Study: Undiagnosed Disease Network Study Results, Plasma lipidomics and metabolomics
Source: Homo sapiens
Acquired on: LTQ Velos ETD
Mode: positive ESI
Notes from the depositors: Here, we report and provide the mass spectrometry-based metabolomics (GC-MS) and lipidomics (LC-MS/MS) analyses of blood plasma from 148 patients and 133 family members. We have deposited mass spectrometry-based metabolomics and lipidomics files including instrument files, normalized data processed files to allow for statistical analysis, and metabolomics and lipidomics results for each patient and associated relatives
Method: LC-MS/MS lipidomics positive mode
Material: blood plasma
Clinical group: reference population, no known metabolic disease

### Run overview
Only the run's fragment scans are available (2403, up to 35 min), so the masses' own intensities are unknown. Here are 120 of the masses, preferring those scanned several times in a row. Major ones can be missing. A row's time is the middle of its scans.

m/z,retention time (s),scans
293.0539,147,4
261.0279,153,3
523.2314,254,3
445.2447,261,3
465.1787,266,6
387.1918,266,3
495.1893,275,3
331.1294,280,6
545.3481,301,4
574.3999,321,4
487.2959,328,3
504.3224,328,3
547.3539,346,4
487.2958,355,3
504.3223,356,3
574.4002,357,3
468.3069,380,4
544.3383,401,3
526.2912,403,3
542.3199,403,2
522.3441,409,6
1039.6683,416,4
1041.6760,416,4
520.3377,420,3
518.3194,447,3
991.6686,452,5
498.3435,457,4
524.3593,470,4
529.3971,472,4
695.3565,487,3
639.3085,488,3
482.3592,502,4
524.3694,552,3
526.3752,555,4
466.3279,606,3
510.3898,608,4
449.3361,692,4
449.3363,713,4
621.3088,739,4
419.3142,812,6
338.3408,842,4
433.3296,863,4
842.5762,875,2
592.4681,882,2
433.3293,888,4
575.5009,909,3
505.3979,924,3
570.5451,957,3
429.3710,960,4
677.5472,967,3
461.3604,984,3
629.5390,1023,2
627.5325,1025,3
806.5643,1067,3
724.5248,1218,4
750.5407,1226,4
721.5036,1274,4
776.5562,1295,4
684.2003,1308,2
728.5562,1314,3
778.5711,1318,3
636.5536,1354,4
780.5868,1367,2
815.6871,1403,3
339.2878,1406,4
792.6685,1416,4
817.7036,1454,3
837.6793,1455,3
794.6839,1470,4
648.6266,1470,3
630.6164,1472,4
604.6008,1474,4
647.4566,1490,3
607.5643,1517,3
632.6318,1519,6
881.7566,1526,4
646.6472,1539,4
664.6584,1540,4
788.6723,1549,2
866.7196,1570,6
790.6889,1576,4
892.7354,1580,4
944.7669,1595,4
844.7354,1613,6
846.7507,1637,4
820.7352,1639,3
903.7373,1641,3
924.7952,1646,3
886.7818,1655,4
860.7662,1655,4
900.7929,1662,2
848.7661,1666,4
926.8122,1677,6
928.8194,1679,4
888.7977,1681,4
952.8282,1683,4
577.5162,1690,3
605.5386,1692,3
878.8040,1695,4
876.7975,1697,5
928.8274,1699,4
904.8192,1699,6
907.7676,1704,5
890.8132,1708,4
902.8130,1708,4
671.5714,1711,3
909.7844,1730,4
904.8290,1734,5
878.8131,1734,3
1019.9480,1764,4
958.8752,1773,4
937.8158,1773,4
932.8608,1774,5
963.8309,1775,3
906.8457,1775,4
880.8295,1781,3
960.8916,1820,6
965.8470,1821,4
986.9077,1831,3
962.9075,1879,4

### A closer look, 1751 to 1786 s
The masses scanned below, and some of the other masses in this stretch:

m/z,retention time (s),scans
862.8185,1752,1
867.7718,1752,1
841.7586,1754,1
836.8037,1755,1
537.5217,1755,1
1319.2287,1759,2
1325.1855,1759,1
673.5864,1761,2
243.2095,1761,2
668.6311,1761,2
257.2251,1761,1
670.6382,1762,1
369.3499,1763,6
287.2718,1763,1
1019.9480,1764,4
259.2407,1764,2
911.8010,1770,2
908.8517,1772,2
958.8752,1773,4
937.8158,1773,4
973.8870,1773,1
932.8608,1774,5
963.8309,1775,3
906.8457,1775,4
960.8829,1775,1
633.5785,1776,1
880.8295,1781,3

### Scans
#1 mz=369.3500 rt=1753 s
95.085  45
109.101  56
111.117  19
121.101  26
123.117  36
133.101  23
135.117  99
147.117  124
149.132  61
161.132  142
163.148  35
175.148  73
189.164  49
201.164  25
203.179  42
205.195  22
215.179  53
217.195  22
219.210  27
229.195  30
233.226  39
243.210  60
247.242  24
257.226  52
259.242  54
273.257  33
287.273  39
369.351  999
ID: The ion is C27H45+. (p = 1.00). Class: Steroids and steroid derivatives.
Peak formulas, by exact mass:
  369.351 C27H45+ (precursor)
  287.273 C21H35+ loss of C6H10
  273.257 C20H33+ loss of C7H12
  259.242 C19H31+ loss of C8H14
  257.226 C19H29+ loss of C8H16
  247.242 C18H31+ loss of C9H14
  243.210 C18H27+ loss of C9H18
  233.226 C17H29+ loss of C10H16
  229.195 C17H25+ loss of C10H20
  219.210 C16H27+ loss of C11H18
  217.195 C16H25+ loss of C11H20
  215.179 C16H23+ loss of C11H22
  205.195 C15H25+ loss of C12H20
  203.179 C15H23+ loss of C12H22
  201.164 C15H21+ loss of C12H24
  189.164 C14H21+ loss of C13H24
  175.148 C13H19+ loss of C14H26
  163.148 C12H19+
  161.132 C12H17+
  149.132 C11H17+
  147.117 C11H15+
  135.117 C10H15+
  133.101 C10H13+
  123.117 C9H15+
  121.101 C9H13+
  111.117 C8H15+
  109.101 C8H13+
  95.085 C7H11+

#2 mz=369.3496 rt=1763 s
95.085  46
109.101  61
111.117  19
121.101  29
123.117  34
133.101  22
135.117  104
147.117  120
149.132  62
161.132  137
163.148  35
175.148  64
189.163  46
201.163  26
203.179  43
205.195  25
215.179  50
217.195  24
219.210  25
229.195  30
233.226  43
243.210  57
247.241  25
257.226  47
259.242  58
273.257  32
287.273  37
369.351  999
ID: The ion is C27H45+. (p = 1.00). Class: Steroids and steroid derivatives.
Peak formulas, by exact mass:
  369.351 C27H45+ (precursor)
  287.273 C21H35+ loss of C6H10
  273.257 C20H33+ loss of C7H12
  259.242 C19H31+ loss of C8H14
  257.226 C19H29+ loss of C8H16
  247.241 C18H31+ loss of C9H14
  243.210 C18H27+ loss of C9H18
  233.226 C17H29+ loss of C10H16
  229.195 C17H25+ loss of C10H20
  219.210 C16H27+ loss of C11H18
  217.195 C16H25+ loss of C11H20
  215.179 C16H23+ loss of C11H22
  205.195 C15H25+ loss of C12H20
  203.179 C15H23+ loss of C12H22
  201.163 C15H21+ loss of C12H24
  189.163 C14H21+ loss of C13H24
  175.148 C13H19+ loss of C14H26
  163.148 C12H19+
  161.132 C12H17+
  149.132 C11H17+
  147.117 C11H15+
  135.117 C10H15+
  133.101 C10H13+
  123.117 C9H15+
  121.101 C9H13+
  111.117 C8H15+
  109.101 C8H13+
  95.085 C7H11+

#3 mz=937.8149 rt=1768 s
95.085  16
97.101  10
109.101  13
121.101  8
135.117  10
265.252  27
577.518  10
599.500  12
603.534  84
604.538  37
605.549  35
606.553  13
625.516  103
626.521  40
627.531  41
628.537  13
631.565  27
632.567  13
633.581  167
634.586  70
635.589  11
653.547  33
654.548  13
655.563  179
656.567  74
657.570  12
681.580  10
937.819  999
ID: Ion C59H110NaO6+, likely [M+Na]+ of C59H110O6; structure open. (p = 0.93).
Peak formulas, by exact mass:
  937.819 C59H110NaO6+ (precursor)
  681.580 C43H78NaO4+
  653.547 C41H74NaO4+
  633.581 C41H77O4+
  631.565 C41H75O4+
  625.516 C39H70NaO4+
  605.549 C39H73O4+
  603.534 C39H71O4+
  577.518 C37H69O4+
  265.252 C18H33O+
  135.117 C10H15+
  121.101 C9H13+
  109.101 C8H13+
  97.101 C7H13+
  95.085 C7H11+

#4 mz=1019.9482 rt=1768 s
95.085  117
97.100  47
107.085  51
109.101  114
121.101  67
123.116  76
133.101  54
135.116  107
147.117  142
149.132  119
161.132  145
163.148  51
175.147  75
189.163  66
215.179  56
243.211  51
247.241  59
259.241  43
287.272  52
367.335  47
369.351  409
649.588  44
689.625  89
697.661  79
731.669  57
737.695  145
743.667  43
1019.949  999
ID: Ion C72H123O2+, likely [M+H]+ of C72H122O2; structure open. This scan alone may not settle the call. (p = 0.71).
Peak formulas, by exact mass:
  1019.949 C72H123O2+ (precursor)
  743.667 C52H87O2+
  737.695 C54H89+
  731.669 C51H87O2+
  697.661 C51H85+
  649.588 C45H77O2+
  369.351 C27H45+
  367.335 C27H43+
  287.272 C21H35+
  259.241 C19H31+
  247.241 C18H31+
  243.211 C18H27+
  215.179 C16H23+
  189.163 C14H21+
  175.147 C13H19+
  163.148 C12H19+
  161.132 C12H17+
  149.132 C11H17+
  147.117 C11H15+
  135.116 C10H15+
  133.101 C10H13+
  123.116 C9H15+
  121.101 C9H13+
  109.101 C8H13+
  107.085 C8H11+
  97.100 C7H13+
  95.085 C7H11+
Possible structures for C72H122O2 [M+H]+ (probability):
  CC(C)CCCC(C)C1CCC2C3CC=C4CC(CCCCCCCCC=CCCCCCCCC(=O)OC5CCC6(C)C(=CCC7C6CCC6(C)C(C(C)CCCC(C)C)CCC76)C5)CCC4(C)C3CCC12C, p=25%
  something else, p=75%

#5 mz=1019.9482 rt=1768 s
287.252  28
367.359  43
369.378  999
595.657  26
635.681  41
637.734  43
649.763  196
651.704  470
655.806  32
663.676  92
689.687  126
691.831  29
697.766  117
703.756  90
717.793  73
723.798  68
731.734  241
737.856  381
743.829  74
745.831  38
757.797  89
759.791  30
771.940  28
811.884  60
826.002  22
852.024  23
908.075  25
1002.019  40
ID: Tentative composition C72H123O2+. This scan alone may not settle the call. Some main peaks are unassigned, so the spectrum may be mixed.

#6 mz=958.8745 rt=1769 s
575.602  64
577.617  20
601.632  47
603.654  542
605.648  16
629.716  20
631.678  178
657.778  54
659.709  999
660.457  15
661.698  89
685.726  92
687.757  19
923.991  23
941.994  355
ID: The ion is C61H116NO6+. This scan alone may not settle the call.

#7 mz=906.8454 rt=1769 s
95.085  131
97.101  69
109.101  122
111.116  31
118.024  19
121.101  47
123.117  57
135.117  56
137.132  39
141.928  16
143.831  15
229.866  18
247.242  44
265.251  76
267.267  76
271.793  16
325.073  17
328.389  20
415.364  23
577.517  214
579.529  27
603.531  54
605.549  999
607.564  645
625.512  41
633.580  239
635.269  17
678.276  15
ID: [M+NH4]+ of TG 54:1, C57H108O6 (rule-based lipid annotation).
Peak formulas, by exact mass:
  633.580 C41H77O4+
  607.564 C39H75O4+
  605.549 C39H73O4+
  577.517 C37H69O4+
  267.267 C18H35O+
  265.251 C18H33O+
  247.242 C18H31+
  135.117 C10H15+
  123.117 C9H15+
  121.101 C9H13+
  109.101 C8H13+
  97.101 C7H13+
  95.085 C7H11+

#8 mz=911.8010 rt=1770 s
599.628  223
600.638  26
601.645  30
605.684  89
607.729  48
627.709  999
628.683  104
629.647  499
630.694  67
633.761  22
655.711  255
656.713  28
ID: Comes out with scan 7, and the two masses fit one molecule, C57H108O6, as [M+NH4]+ there and [M+Na]+ here. So this ion is probably C57H108NaO6+.

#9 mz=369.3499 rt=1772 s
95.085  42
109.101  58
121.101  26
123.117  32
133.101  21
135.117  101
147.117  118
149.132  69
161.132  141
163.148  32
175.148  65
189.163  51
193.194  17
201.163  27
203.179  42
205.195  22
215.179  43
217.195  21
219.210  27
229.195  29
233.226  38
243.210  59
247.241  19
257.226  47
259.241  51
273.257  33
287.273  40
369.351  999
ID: The ion is C27H45+. (p = 1.00). Class: Steroids and steroid derivatives.
Peak formulas, by exact mass:
  369.351 C27H45+ (precursor)
  287.273 C21H35+ loss of C6H10
  273.257 C20H33+ loss of C7H12
  259.241 C19H31+ loss of C8H14
  257.226 C19H29+ loss of C8H16
  247.241 C18H31+ loss of C9H14
  243.210 C18H27+ loss of C9H18
  233.226 C17H29+ loss of C10H16
  229.195 C17H25+ loss of C10H20
  219.210 C16H27+ loss of C11H18
  217.195 C16H25+ loss of C11H20
  215.179 C16H23+ loss of C11H22
  205.195 C15H25+ loss of C12H20
  203.179 C15H23+ loss of C12H22
  201.163 C15H21+ loss of C12H24
  193.194 C14H25+ loss of C13H20
  189.163 C14H21+ loss of C13H24
  175.148 C13H19+ loss of C14H26
  163.148 C12H19+
  161.132 C12H17+
  149.132 C11H17+
  147.117 C11H15+
  135.117 C10H15+
  133.101 C10H13+
  123.117 C9H15+
  121.101 C9H13+
  109.101 C8H13+
  95.085 C7H11+

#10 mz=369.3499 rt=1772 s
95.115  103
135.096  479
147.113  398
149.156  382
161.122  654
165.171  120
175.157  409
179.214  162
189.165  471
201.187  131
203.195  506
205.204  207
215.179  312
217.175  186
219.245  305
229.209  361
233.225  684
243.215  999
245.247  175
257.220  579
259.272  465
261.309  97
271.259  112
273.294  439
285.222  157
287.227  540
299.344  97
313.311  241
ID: Tentative composition C27H45+. This scan alone may not settle the call. Some main peaks are unassigned, so the spectrum may be mixed.

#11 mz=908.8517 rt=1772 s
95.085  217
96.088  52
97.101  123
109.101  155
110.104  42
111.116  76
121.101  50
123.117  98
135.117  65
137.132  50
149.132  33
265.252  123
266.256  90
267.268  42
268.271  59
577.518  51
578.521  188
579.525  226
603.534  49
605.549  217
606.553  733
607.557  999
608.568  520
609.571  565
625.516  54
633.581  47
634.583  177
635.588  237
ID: Tentative composition C57H112NO6+. The selected precursor is its M+2 isotope peak.

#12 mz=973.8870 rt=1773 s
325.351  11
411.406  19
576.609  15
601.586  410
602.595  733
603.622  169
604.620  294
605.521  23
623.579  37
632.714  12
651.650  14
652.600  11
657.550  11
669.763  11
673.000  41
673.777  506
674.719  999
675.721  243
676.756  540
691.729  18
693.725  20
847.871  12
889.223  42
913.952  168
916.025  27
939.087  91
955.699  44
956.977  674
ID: Tentative composition C61H117N2O6+. This ion alone may not settle the call.

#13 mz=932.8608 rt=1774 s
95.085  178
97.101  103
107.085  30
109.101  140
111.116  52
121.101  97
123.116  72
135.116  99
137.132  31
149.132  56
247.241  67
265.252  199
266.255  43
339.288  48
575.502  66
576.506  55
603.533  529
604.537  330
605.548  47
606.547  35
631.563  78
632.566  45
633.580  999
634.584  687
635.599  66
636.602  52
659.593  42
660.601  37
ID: Appears at about the same time as scan 3, and together they fit one molecule, C59H110O6, as [M+Na]+ there and [M+NH4]+ here. triacylglycerol; TG 56:2; C59H110O6; [M+NH4]+.
Peak formulas, by exact mass:
  633.580 C41H77O4+
  631.563 C41H75O4+
  605.548 C39H73O4+
  603.533 C39H71O4+
  575.502 C37H67O4+
  339.288 C21H39O3+
  265.252 C18H33O+
  247.241 C18H31+
  149.132 C11H17+
  135.116 C10H15+
  123.116 C9H15+
  121.101 C9H13+
  111.116 C8H15+
  109.101 C8H13+
  97.101 C7H13+
  95.085 C7H11+

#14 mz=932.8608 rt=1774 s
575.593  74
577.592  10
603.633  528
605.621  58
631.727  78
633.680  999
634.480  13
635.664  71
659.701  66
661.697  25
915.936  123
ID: Elutes with scan 3, and the two masses fit one molecule, C59H110O6, as [M+Na]+ there and [M+NH4]+ here. The ion is then C59H114NO6+.

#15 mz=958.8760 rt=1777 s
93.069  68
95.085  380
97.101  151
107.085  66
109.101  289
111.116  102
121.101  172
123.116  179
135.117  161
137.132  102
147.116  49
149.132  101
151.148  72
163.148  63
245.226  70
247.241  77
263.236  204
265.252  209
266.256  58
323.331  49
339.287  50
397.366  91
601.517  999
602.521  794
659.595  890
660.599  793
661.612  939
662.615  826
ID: [M+NH4]+ of TG 58:3, C61H112O6 (rule-based lipid annotation).
Peak formulas, by exact mass:
  661.612 C43H81O4+
  659.595 C43H79O4+
  601.517 C39H69O4+
  397.366 C25H49O3+
  339.287 C21H39O3+
  323.331 C22H43O+
  265.252 C18H33O+
  263.236 C18H31O+
  247.241 C18H31+
  245.226 C18H29+
  163.148 C12H19+
  151.148 C11H19+
  149.132 C11H17+
  147.116 C11H15+
  137.132 C10H17+
  135.117 C10H15+
  123.116 C9H15+
  121.101 C9H13+
  111.116 C8H15+
  109.101 C8H13+
  107.085 C8H11+
  97.101 C7H13+
  95.085 C7H11+
  93.069 C7H9+

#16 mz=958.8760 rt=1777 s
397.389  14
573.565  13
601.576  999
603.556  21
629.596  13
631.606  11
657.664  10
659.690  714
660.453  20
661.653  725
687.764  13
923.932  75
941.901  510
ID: The ion is C61H116NO6+. (p = 0.97). Class: Glycerolipids.
Peak formulas, by exact mass:
  601.576 C37H77O5+

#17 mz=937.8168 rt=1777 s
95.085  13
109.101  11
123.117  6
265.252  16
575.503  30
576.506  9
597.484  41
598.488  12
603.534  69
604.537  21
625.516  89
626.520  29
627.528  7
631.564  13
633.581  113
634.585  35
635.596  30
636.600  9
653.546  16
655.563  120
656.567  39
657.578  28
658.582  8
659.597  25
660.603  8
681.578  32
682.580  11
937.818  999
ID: Elutes with scan 13, and the two masses fit one molecule, C59H110O6, as [M+NH4]+ there and [M+Na]+ here. That would make the ion C59H110NaO6+.
Peak formulas, by exact mass:
  937.818 C59H110NaO6+ (precursor)
  681.578 C43H78NaO4+
  659.597 C43H79O4+
  653.546 C41H74NaO4+
  635.596 C41H79O4+
  633.581 C41H77O4+
  627.528 C39H72NaO4+
  625.516 C39H70NaO4+
  603.534 C39H71O4+
  597.484 C37H66NaO4+
  575.503 C37H67O4+
  265.252 C18H33O+
  123.117 C9H15+
  109.101 C8H13+
  95.085 C7H11+

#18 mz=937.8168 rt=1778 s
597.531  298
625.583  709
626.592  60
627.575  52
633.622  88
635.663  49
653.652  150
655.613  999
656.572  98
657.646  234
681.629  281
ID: Comes out with scan 13, and together they fit one molecule, C59H110O6, as [M+NH4]+ there and [M+Na]+ here. So this ion is probably C59H110NaO6+.

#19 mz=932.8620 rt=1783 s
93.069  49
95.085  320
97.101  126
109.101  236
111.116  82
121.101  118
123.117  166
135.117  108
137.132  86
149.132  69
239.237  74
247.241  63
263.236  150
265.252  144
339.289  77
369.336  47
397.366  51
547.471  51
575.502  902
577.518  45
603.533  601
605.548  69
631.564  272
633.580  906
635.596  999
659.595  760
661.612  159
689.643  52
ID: This mass peaks at the same time as that of scan 3, and the two masses fit one molecule, C59H110O6, as [M+Na]+ there and [M+NH4]+ here. [M+NH4]+ of TG 56:2, C59H110O6 (rule-based lipid annotation). Sum composition; the individual chains are not resolved.
Peak formulas, by exact mass:
  689.643 C45H85O4+
  661.612 C43H81O4+
  659.595 C43H79O4+
  635.596 C41H79O4+
  633.580 C41H77O4+
  631.564 C41H75O4+
  605.548 C39H73O4+
  603.533 C39H71O4+
  577.518 C37H69O4+
  575.502 C37H67O4+
  547.471 C35H63O4+
  397.366 C25H49O3+
  369.336 C23H45O3+
  339.289 C21H39O3+
  265.252 C18H33O+
  263.236 C18H31O+
  247.241 C18H31+
  239.237 C16H31O+
  149.132 C11H17+
  137.132 C10H17+
  135.117 C10H15+
  123.117 C9H15+
  121.101 C9H13+
  111.116 C8H15+
  109.101 C8H13+
  97.101 C7H13+
  95.085 C7H11+
  93.069 C7H9+

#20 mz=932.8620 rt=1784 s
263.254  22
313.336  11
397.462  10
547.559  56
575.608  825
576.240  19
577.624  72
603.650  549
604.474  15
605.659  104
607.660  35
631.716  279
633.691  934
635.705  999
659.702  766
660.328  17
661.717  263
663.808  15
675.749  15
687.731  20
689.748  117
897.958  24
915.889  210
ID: This mass peaks at the same time as that of scan 3, and together they fit one molecule, C59H110O6, as [M+Na]+ there and [M+NH4]+ here. The ion is then C59H114NO6+.
Peak formulas, by exact mass:
  659.702 C46H91O+
  635.705 C44H91O+
  633.691 C44H89O+
  605.659 C42H85O+

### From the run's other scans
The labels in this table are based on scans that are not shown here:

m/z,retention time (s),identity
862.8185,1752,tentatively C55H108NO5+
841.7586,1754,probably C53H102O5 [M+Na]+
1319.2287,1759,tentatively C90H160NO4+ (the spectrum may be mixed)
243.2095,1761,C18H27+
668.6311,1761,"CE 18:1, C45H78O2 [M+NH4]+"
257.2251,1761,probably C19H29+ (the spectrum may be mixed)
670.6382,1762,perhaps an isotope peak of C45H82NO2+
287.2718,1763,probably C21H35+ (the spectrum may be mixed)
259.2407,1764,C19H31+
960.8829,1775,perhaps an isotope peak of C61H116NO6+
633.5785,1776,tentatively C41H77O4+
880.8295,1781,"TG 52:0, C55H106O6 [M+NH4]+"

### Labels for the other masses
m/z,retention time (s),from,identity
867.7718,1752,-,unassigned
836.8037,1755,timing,probably [M+NH4]+ of the molecule that gives 841.7586 (C53H102O5)
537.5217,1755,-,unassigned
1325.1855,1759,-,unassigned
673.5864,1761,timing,probably [M+Na]+ of the molecule that gives 668.6311 (CE 18:1)
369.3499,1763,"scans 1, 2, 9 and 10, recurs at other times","C27H45+ (perhaps background, or a peak's tail)"
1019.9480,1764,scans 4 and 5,probably C72H122O2 [M+H]+
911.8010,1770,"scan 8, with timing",probably [M+Na]+ of the molecule that gives 906.8457 (TG 54:1)
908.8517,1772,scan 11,perhaps an isotope peak of C57H112NO6+
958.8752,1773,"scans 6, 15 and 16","TG 58:3, C61H112O6 [M+NH4]+"
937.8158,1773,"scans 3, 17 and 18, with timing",probably [M+Na]+ of the molecule that gives 932.8608 (TG 56:2)
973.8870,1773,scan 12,tentatively C61H117N2O6+
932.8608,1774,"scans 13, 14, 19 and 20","TG 56:2, C59H110O6 [M+NH4]+"
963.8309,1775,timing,probably [M+Na]+ of the molecule that gives 958.8752 (TG 58:3)
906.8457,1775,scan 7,"TG 54:1, C57H108O6 [M+NH4]+"

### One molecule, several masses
- At 1754 s, 2 masses probably come from one molecule, C53H102O5: 841.7586 [M+Na]+ and 836.8037 [M+NH4]+.
- At 1761 s, 2 masses probably come from one molecule, CE 18:1 (C45H78O2): 668.6311 [M+NH4]+ and 673.5864 [M+Na]+.
- At 1773 s, 2 masses probably come from one molecule, TG 58:3 (C61H112O6): 958.8752 [M+NH4]+ and 963.8309 [M+Na]+.
- At 1774 s, 2 masses probably come from one molecule, TG 56:2 (C59H110O6): 932.8608 [M+NH4]+ and 937.8158 [M+Na]+.
- At 1775 s, 2 masses probably come from one molecule, TG 54:1 (C57H108O6): 906.8457 [M+NH4]+ and 911.8010 [M+Na]+.